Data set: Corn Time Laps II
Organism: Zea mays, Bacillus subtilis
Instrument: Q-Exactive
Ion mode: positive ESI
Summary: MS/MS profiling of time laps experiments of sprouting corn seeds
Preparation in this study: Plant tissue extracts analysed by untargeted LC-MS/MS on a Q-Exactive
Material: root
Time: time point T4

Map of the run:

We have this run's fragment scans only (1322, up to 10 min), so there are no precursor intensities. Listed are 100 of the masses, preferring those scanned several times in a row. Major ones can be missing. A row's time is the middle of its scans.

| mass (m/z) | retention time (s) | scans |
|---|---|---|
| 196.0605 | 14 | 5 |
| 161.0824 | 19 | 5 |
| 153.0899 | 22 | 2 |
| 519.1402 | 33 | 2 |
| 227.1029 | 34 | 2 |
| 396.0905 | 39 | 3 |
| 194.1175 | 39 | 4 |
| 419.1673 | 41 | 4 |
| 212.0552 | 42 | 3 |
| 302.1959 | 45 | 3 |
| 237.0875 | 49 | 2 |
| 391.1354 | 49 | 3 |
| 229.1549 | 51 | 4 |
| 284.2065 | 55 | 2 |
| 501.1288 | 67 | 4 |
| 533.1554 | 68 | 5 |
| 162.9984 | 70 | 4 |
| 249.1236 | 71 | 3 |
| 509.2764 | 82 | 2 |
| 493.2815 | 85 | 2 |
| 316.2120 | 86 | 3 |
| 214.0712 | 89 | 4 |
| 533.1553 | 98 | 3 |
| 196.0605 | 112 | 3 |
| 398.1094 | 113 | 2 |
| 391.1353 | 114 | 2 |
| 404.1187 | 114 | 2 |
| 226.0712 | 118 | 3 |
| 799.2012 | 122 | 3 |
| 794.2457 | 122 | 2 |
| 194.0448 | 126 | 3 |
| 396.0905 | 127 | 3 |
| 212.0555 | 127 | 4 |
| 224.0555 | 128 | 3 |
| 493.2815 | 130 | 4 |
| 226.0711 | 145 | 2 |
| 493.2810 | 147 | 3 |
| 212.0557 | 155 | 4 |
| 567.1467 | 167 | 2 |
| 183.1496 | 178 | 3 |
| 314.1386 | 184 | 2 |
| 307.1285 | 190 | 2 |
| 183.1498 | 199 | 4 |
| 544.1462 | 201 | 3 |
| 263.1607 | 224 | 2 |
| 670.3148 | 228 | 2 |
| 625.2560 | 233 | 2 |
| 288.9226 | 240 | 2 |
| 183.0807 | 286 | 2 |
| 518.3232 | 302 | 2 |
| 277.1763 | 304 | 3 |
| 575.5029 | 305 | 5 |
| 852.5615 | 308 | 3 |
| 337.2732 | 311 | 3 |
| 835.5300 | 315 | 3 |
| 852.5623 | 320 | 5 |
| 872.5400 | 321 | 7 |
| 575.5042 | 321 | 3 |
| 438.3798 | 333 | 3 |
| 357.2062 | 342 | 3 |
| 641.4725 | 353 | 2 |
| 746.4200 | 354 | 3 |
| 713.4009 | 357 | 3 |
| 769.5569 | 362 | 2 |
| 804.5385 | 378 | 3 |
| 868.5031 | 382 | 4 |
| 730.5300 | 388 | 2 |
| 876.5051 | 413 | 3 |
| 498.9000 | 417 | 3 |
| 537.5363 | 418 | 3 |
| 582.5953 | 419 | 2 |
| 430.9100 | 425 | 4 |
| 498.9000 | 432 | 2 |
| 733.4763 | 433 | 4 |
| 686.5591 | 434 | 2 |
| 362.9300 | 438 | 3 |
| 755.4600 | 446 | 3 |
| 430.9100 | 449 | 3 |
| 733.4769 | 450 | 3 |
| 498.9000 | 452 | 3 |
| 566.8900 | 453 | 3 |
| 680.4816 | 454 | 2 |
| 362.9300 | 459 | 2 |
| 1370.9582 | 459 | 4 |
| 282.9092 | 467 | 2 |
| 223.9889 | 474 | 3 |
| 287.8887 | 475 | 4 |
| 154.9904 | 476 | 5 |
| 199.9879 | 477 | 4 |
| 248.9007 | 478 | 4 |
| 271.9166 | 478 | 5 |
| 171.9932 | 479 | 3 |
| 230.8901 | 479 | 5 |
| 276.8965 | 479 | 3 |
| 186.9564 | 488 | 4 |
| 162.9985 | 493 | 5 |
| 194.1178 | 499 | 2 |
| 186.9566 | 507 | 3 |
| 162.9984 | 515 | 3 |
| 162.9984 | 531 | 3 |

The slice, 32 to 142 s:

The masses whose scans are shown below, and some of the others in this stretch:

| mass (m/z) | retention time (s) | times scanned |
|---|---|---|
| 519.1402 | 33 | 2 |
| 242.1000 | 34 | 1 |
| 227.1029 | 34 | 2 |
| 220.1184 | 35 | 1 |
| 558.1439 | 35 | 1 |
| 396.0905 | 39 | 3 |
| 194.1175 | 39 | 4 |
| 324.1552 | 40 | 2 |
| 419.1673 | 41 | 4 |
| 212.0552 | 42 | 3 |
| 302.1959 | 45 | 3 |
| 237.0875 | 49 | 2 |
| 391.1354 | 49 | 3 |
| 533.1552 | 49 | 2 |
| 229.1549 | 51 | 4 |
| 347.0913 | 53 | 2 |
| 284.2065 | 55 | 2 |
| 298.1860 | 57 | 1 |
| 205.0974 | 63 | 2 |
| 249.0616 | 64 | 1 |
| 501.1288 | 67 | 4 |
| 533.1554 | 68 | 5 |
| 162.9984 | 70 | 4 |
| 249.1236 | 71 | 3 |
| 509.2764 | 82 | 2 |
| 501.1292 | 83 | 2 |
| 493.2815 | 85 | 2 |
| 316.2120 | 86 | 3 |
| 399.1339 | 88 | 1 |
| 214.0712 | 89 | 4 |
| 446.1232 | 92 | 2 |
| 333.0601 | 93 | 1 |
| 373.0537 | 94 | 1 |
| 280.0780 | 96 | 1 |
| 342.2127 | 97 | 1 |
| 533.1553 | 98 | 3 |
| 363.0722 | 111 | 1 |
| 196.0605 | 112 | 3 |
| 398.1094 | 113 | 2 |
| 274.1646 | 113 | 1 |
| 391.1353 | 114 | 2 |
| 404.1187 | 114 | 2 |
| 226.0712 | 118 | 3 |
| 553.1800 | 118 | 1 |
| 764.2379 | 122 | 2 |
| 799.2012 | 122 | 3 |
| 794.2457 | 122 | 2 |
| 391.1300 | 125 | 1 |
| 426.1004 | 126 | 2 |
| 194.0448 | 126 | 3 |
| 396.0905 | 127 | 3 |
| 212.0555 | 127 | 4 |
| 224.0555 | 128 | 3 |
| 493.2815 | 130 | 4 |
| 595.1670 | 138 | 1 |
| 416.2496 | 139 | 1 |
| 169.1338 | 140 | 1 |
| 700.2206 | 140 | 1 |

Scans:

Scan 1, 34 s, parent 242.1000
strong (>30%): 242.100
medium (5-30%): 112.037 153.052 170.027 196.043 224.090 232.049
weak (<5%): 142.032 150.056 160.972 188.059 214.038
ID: [M+Na]+ of C9H17NO5; best candidate, uncertain: pantothenic acid, CC(C)(CO)C(O)C(=O)NCCC(=O)O.
Ranked candidates for C9H17NO5 [M+Na]+: pantothenic acid, CC(C)(CO)C(O)C(=O)NCCC(=O)O (0.66) | something else (0.34)
Peak assignments: 242.100 precursor | 224.090 C9H15NNaO4+ loss of H2O | 153.052 C6H10NaO3+ loss of C3H7NO2 | 150.056 C8H8NO2+ | 112.037 C3H7NNaO2+

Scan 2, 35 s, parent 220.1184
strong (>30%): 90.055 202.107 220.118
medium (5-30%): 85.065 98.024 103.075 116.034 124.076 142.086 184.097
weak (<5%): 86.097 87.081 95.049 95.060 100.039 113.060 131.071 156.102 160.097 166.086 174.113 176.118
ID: Comes out with scan 1, and the two masses fit one molecule, C9H17NO5, as [M+Na]+ there and [M+H]+ here. C9H17NO5, seen as [M+H]+. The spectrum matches pantothenic acid, CC(C)(CO)C(O)C(=O)NCCC(=O)O (MSI level 2). Compound class: Organic oxygen compounds > Organooxygen compounds.
Peak assignments: 220.118 precursor | 202.107 C9H16NO4+ loss of H2O | 184.097 C9H14NO3+ loss of 2 H2O | 174.113 C8H16NO3+ loss of CH2O2 | 166.086 C9H12NO2+ loss of 3 H2O | 160.097 C7H14NO3+ loss of C2H4O2 | 156.102 C8H14NO2+ loss of CH2O2 + H2O | 142.086 C7H12NO2+ loss of C2H6O3 | 131.071 C6H11O3+ loss of C3H7NO2 | 124.076 C7H10NO+ | 116.034 C4H6NO3+ | 113.060 C6H9O2+ | 103.075 C5H11O2+ | 100.039 C4H6NO2+ | 98.024 C4H4NO2+ | 95.049 C6H7O+ | 90.055 C3H8NO2+ | 87.081 C5H11O+ | 86.097 C5H12N+ | 85.065 C5H9O+

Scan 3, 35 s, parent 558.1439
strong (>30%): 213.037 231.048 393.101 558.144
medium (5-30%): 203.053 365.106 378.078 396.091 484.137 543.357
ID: C21H29NNaO15+; most likely C21H29NO15 as [M+Na]+. No structure assigned.
Peak assignments: 558.144 precursor | 396.091 C15H19NNaO10+ | 393.101 C13H22NaO12+ | 378.078 C15H17NNaO9+ | 365.106 C12H22NaO11+ | 231.048 C7H12NaO7+ | 213.037 C7H10NaO6+ | 203.053 C6H12NaO6+

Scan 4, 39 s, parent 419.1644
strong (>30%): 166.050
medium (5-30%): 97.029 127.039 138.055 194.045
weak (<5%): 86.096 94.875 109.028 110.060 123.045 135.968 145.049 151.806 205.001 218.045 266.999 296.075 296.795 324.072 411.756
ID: Candidate ion formulas, none certain: C21H27N2O5S+ 0.14. Low-mass fragments fit 138.055 C7H8NO2+, 127.039 C6H7O3+, 97.029 C5H5O2+.

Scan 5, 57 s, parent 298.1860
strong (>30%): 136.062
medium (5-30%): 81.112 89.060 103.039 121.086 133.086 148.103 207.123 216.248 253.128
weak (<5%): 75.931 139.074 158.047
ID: Precursor loses C2H7N to 253.128, C3H9NO2 to 207.123. Low-mass fragments fit 136.062 C5H6N5+, 133.086 C6H13O3+, 121.086 C5H13O3+, 89.060 C4H9O2+. Commonly read as 136.062 (protonated adenine), though other structures fit.

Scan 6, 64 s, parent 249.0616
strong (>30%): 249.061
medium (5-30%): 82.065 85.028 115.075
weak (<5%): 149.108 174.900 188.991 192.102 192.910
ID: Best ion formula, uncertain: C9H13O8+. A better scan would help confirm this.

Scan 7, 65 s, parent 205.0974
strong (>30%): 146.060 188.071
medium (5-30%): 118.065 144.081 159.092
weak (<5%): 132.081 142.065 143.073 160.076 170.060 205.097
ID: C11H12N2O2, seen as [M+H]+. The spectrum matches Tryptophan, NC(Cc1c[nH]c2ccccc12)C(=O)O (MSI level 2). Ambiguous: O=C(O)CNCc1c[nH]c2ccccc12 fits too. Class: Organoheterocyclic compounds > Indoles and derivatives.
Peak assignments: 205.097 precursor | 188.071 C11H10NO2+ loss of NH3 | 170.060 C11H8NO+ loss of H2O + NH3 | 160.076 C10H10NO+ loss of CH3NO | 159.092 C10H11N2+ loss of CH2O2 | 146.060 C9H8NO+ loss of C2H5NO | 144.081 C10H10N+ loss of CH3NO2 | 142.065 C10H8N+ loss of CH5NO2 | 132.081 C9H10N+ loss of C2H3NO2 | 118.065 C8H8N+ loss of C3H5NO2

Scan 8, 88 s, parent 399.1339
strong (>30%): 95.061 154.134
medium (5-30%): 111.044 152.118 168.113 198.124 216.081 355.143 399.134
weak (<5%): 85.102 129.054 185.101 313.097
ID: Candidate ion formulas, none certain: C16H23N4O6S+ 0.35. Precursor loses CO2 to 355.143. Low-mass fragments fit 168.113 C8H14N3O+, 154.134 C8H16N3+, 152.118 C8H14N3+, 111.044 C6H7O2+, 95.061 C5H7N2+.

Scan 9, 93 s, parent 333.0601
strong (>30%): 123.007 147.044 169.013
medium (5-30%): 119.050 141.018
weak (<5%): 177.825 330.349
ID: C16H13O8+; most likely C16H12O8 as [M+H]+. No structure assigned.
Ranked candidates for C16H12O8 [M+H]+: O=C(O)C=Cc1ccc(OC(=O)c2cc(O)c(O)c(O)c2O)cc1 (in silico) (0.17) | something else (0.83)
Peak assignments: 169.013 C7H5O5+ | 147.044 C9H7O2+ | 141.018 C6H5O4+ | 119.050 C8H7O+

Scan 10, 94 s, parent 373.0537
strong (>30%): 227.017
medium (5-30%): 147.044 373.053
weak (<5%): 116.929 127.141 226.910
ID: Candidate ion formulas, none certain: C16H14NaO9+ 0.20.

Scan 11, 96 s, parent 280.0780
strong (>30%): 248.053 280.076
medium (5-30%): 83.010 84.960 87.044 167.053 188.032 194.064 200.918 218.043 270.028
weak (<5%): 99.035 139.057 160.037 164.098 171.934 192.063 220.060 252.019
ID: Precursor loses CH4O to 248.053. Low-mass fragments fit 87.044 C4H7O2+.

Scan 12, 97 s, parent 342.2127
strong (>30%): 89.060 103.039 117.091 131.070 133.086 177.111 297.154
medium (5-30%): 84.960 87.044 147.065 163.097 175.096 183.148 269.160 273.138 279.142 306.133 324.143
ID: Tentatively CCOC(=O)COCCOCCOCCOCCOCCO or a related isomer (C14H28O8, [M+NH4]+).
Ranked candidates for C14H28O8 [M+NH4]+: CCOC(=O)COCCOCCOCCOCCOCCO (0.42) | something else (0.58)
Peak assignments: 297.154 C12H25O8+ loss of C2H7N | 269.160 C11H25O7+ loss of C3H7NO | 177.111 C8H17O4+ | 175.096 C8H15O4+ | 163.097 C7H15O4+ | 147.065 C6H11O4+ | 133.086 C6H13O3+ | 131.070 C6H11O3+ | 117.091 C6H13O2+ | 103.039 C4H7O3+ | 89.060 C4H9O2+ | 87.044 C4H7O2+

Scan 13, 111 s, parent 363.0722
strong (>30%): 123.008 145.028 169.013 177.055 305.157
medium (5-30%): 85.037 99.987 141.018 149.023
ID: C17H15O9+; most likely C17H14O9 as [M+H]+. No structure assigned.
Peak assignments: 177.055 C10H9O3+ | 169.013 C7H5O5+ | 149.023 C8H5O3+ | 145.028 C9H5O2+ | 141.018 C6H5O4+

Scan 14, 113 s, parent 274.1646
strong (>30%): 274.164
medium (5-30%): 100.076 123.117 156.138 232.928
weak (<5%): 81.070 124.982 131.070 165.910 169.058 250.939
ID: C13H24NO5+; most likely C13H23NO5 as [M+H]+. No structure assigned.
Ranked candidates for C13H23NO5 [M+H]+: CC1(C)CC(OC(=O)CCC(=O)O)CC(C)(C)N1O (0.20) | CC(C(=O)O)C(=O)OC1CC(C)(C)N(O)C(C)(C)C1 (0.09) | CC1(C)CCC(OC(=O)CCC(=O)O)C(C)(C)N1O (0.05) | CC1(C)CC(O)CC(C)(C)N1OC(=O)CCC(=O)O (0.04) | 1-O-ethyl 2-O-(1-hydroxy-2,2,6,6-tetramethylpiperidin-4-yl), CCOC(=O)C(=O)OC1CC(C)(C)N(O)C(C)(C)C1 (0.04) | something else (0.58)
Peak assignments: 274.164 precursor | 156.138 C9H18NO+ | 131.070 C6H11O3+ | 123.117 C9H15+ | 100.076 C5H10NO+ | 81.070 C6H9+

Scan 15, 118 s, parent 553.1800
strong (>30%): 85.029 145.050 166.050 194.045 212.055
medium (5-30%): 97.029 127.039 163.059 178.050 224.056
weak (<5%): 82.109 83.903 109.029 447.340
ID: Candidate ion formulas, none certain: C26H30N2NaO10+ 0.11. Low-mass fragments fit 127.039 C6H7O3+, 97.029 C5H5O2+, 85.029 C4H5O2+.

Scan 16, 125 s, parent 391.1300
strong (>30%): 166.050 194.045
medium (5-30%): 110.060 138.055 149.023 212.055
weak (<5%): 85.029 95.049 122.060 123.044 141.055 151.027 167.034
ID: Candidate ion formulas, none certain: C22H19N2O5+ 0.33. Low-mass fragments fit 138.055 C7H8NO2+, 110.060 C6H8NO+.

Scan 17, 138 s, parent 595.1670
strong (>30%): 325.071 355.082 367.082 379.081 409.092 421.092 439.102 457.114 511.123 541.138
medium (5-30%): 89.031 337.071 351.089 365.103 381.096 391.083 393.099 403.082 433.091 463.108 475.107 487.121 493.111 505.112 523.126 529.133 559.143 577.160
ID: Ion formula C27H31O15+; adduct and structure open.

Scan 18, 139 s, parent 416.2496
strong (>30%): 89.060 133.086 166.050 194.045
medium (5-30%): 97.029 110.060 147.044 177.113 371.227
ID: Best ion formula, uncertain: C17H38NO10+. A better scan would help confirm this.
Peak assignments: 371.227 C16H35O9+ loss of CH3NO | 194.045 C9H8NO4+ | 177.113 C8H17O4+ | 166.050 C8H8NO3+ | 147.044 C9H7O2+ | 133.086 C6H13O3+ | 97.029 C5H5O2+ | 89.060 C4H9O2+

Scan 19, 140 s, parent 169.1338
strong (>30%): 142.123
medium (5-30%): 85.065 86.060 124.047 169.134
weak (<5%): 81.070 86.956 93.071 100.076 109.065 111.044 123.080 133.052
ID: C9H17N2O+; most likely C9H16N2O as [M+H]+. No structure assigned.
Ranked candidates for C9H16N2O [M+H]+: 4-butylmorpholine-3-carbonitrile, CCCCN1CCOCC1C#N (0.30) | something else (0.70)
Peak assignments: 169.134 precursor | 142.123 C8H16NO+ loss of HCN | 86.060 C4H8NO+ loss of C5H9N | 85.065 C5H9O+ loss of C4H8N2

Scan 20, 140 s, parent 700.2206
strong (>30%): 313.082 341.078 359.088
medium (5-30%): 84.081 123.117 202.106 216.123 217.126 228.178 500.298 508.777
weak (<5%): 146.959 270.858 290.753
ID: Best ion formula, uncertain: C29H38N3O17+.
Peak assignments: 359.088 C17H15N2O7+ | 341.078 C17H13N2O6+ | 313.082 C16H13N2O5+ | 216.123 C10H18NO4+ | 123.117 C9H15+ | 84.081 C5H10N+

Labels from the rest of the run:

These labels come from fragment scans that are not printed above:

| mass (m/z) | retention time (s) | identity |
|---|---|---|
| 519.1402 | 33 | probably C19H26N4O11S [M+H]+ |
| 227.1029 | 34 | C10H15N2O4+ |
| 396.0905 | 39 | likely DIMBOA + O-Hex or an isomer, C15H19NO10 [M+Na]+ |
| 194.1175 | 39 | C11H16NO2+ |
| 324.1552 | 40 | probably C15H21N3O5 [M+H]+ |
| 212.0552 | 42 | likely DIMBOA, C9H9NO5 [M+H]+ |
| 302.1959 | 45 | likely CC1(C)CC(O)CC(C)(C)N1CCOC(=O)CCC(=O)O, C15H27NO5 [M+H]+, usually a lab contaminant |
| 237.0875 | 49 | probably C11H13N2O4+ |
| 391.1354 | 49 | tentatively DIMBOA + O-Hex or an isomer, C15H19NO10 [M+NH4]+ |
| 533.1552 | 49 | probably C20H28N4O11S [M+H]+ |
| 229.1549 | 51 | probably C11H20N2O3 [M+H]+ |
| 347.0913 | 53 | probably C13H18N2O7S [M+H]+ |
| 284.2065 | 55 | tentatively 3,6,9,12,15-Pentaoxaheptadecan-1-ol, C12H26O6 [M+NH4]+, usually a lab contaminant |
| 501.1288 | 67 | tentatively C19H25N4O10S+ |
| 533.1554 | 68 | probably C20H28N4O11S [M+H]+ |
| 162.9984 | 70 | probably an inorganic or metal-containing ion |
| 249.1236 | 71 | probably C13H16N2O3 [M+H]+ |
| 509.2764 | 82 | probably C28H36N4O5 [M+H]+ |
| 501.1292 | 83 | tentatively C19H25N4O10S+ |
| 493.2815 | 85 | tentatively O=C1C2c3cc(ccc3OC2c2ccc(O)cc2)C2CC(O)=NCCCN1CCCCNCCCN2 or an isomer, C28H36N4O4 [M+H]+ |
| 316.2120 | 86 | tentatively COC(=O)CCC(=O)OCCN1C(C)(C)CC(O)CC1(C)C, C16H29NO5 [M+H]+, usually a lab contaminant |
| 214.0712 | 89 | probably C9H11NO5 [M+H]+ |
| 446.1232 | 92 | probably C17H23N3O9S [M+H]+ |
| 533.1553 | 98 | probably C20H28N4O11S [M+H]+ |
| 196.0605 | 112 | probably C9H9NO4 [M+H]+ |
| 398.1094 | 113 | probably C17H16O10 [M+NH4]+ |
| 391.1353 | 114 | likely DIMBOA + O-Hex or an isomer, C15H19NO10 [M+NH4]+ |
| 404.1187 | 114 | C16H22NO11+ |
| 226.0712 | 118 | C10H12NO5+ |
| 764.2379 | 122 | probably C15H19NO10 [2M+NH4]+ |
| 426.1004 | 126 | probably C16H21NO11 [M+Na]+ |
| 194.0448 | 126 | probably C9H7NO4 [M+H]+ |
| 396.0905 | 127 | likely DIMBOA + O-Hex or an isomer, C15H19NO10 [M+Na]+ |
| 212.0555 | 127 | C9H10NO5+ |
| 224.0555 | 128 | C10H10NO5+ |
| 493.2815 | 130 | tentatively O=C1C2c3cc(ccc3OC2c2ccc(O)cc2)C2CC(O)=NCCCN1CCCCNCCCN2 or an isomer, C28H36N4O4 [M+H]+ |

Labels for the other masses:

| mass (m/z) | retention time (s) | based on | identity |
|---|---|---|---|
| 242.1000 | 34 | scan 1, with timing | probably [M+Na]+ of the molecule that gives 220.1184 (putatively pantothenic acid) |
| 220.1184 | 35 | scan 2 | putatively pantothenic acid, C9H17NO5 [M+H]+ |
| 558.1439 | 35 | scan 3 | probably C21H29NO15 [M+Na]+ |
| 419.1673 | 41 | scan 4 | unknown |
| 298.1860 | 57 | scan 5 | unknown |
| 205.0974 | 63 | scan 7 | putatively Tryptophan or an isomer, C11H12N2O2 [M+H]+ |
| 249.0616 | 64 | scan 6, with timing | tentatively C9H13O8+, though it may just be [M+2Na-H]+ of the molecule that gives 205.0974 (putatively Tryptophan or an isomer) |
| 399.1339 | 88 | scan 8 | unknown |
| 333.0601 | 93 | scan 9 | probably C16H12O8 [M+H]+ |
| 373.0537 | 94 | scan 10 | unknown |
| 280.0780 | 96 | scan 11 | unknown |
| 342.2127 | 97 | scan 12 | tentatively CCOC(=O)COCCOCCOCCOCCOCCO or an isomer, C14H28O8 [M+NH4]+, usually a lab contaminant |
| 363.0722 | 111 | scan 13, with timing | probably [M+H-H2O]+ of the molecule that gives 398.1094 (C17H16O10) |
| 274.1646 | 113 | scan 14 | probably C13H23NO5 [M+H]+ |
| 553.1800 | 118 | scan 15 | unknown |
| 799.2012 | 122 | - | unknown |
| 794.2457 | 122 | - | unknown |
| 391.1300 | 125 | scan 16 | unknown |
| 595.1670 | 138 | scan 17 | probably C27H31O15+ |
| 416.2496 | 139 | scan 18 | tentatively C17H38NO10+ |
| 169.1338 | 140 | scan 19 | probably C9H16N2O [M+H]+ |
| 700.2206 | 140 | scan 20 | tentatively C29H38N3O17+ |

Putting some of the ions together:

- At 35 s, 2 masses probably come from one molecule, putatively pantothenic acid (C9H17NO5): 220.1184 [M+H]+ and 242.1000 [M+Na]+.
- At 113 s, 2 masses probably come from one molecule, C17H16O10: 398.1094 [M+NH4]+ and 363.0722 [M+H-H2O]+.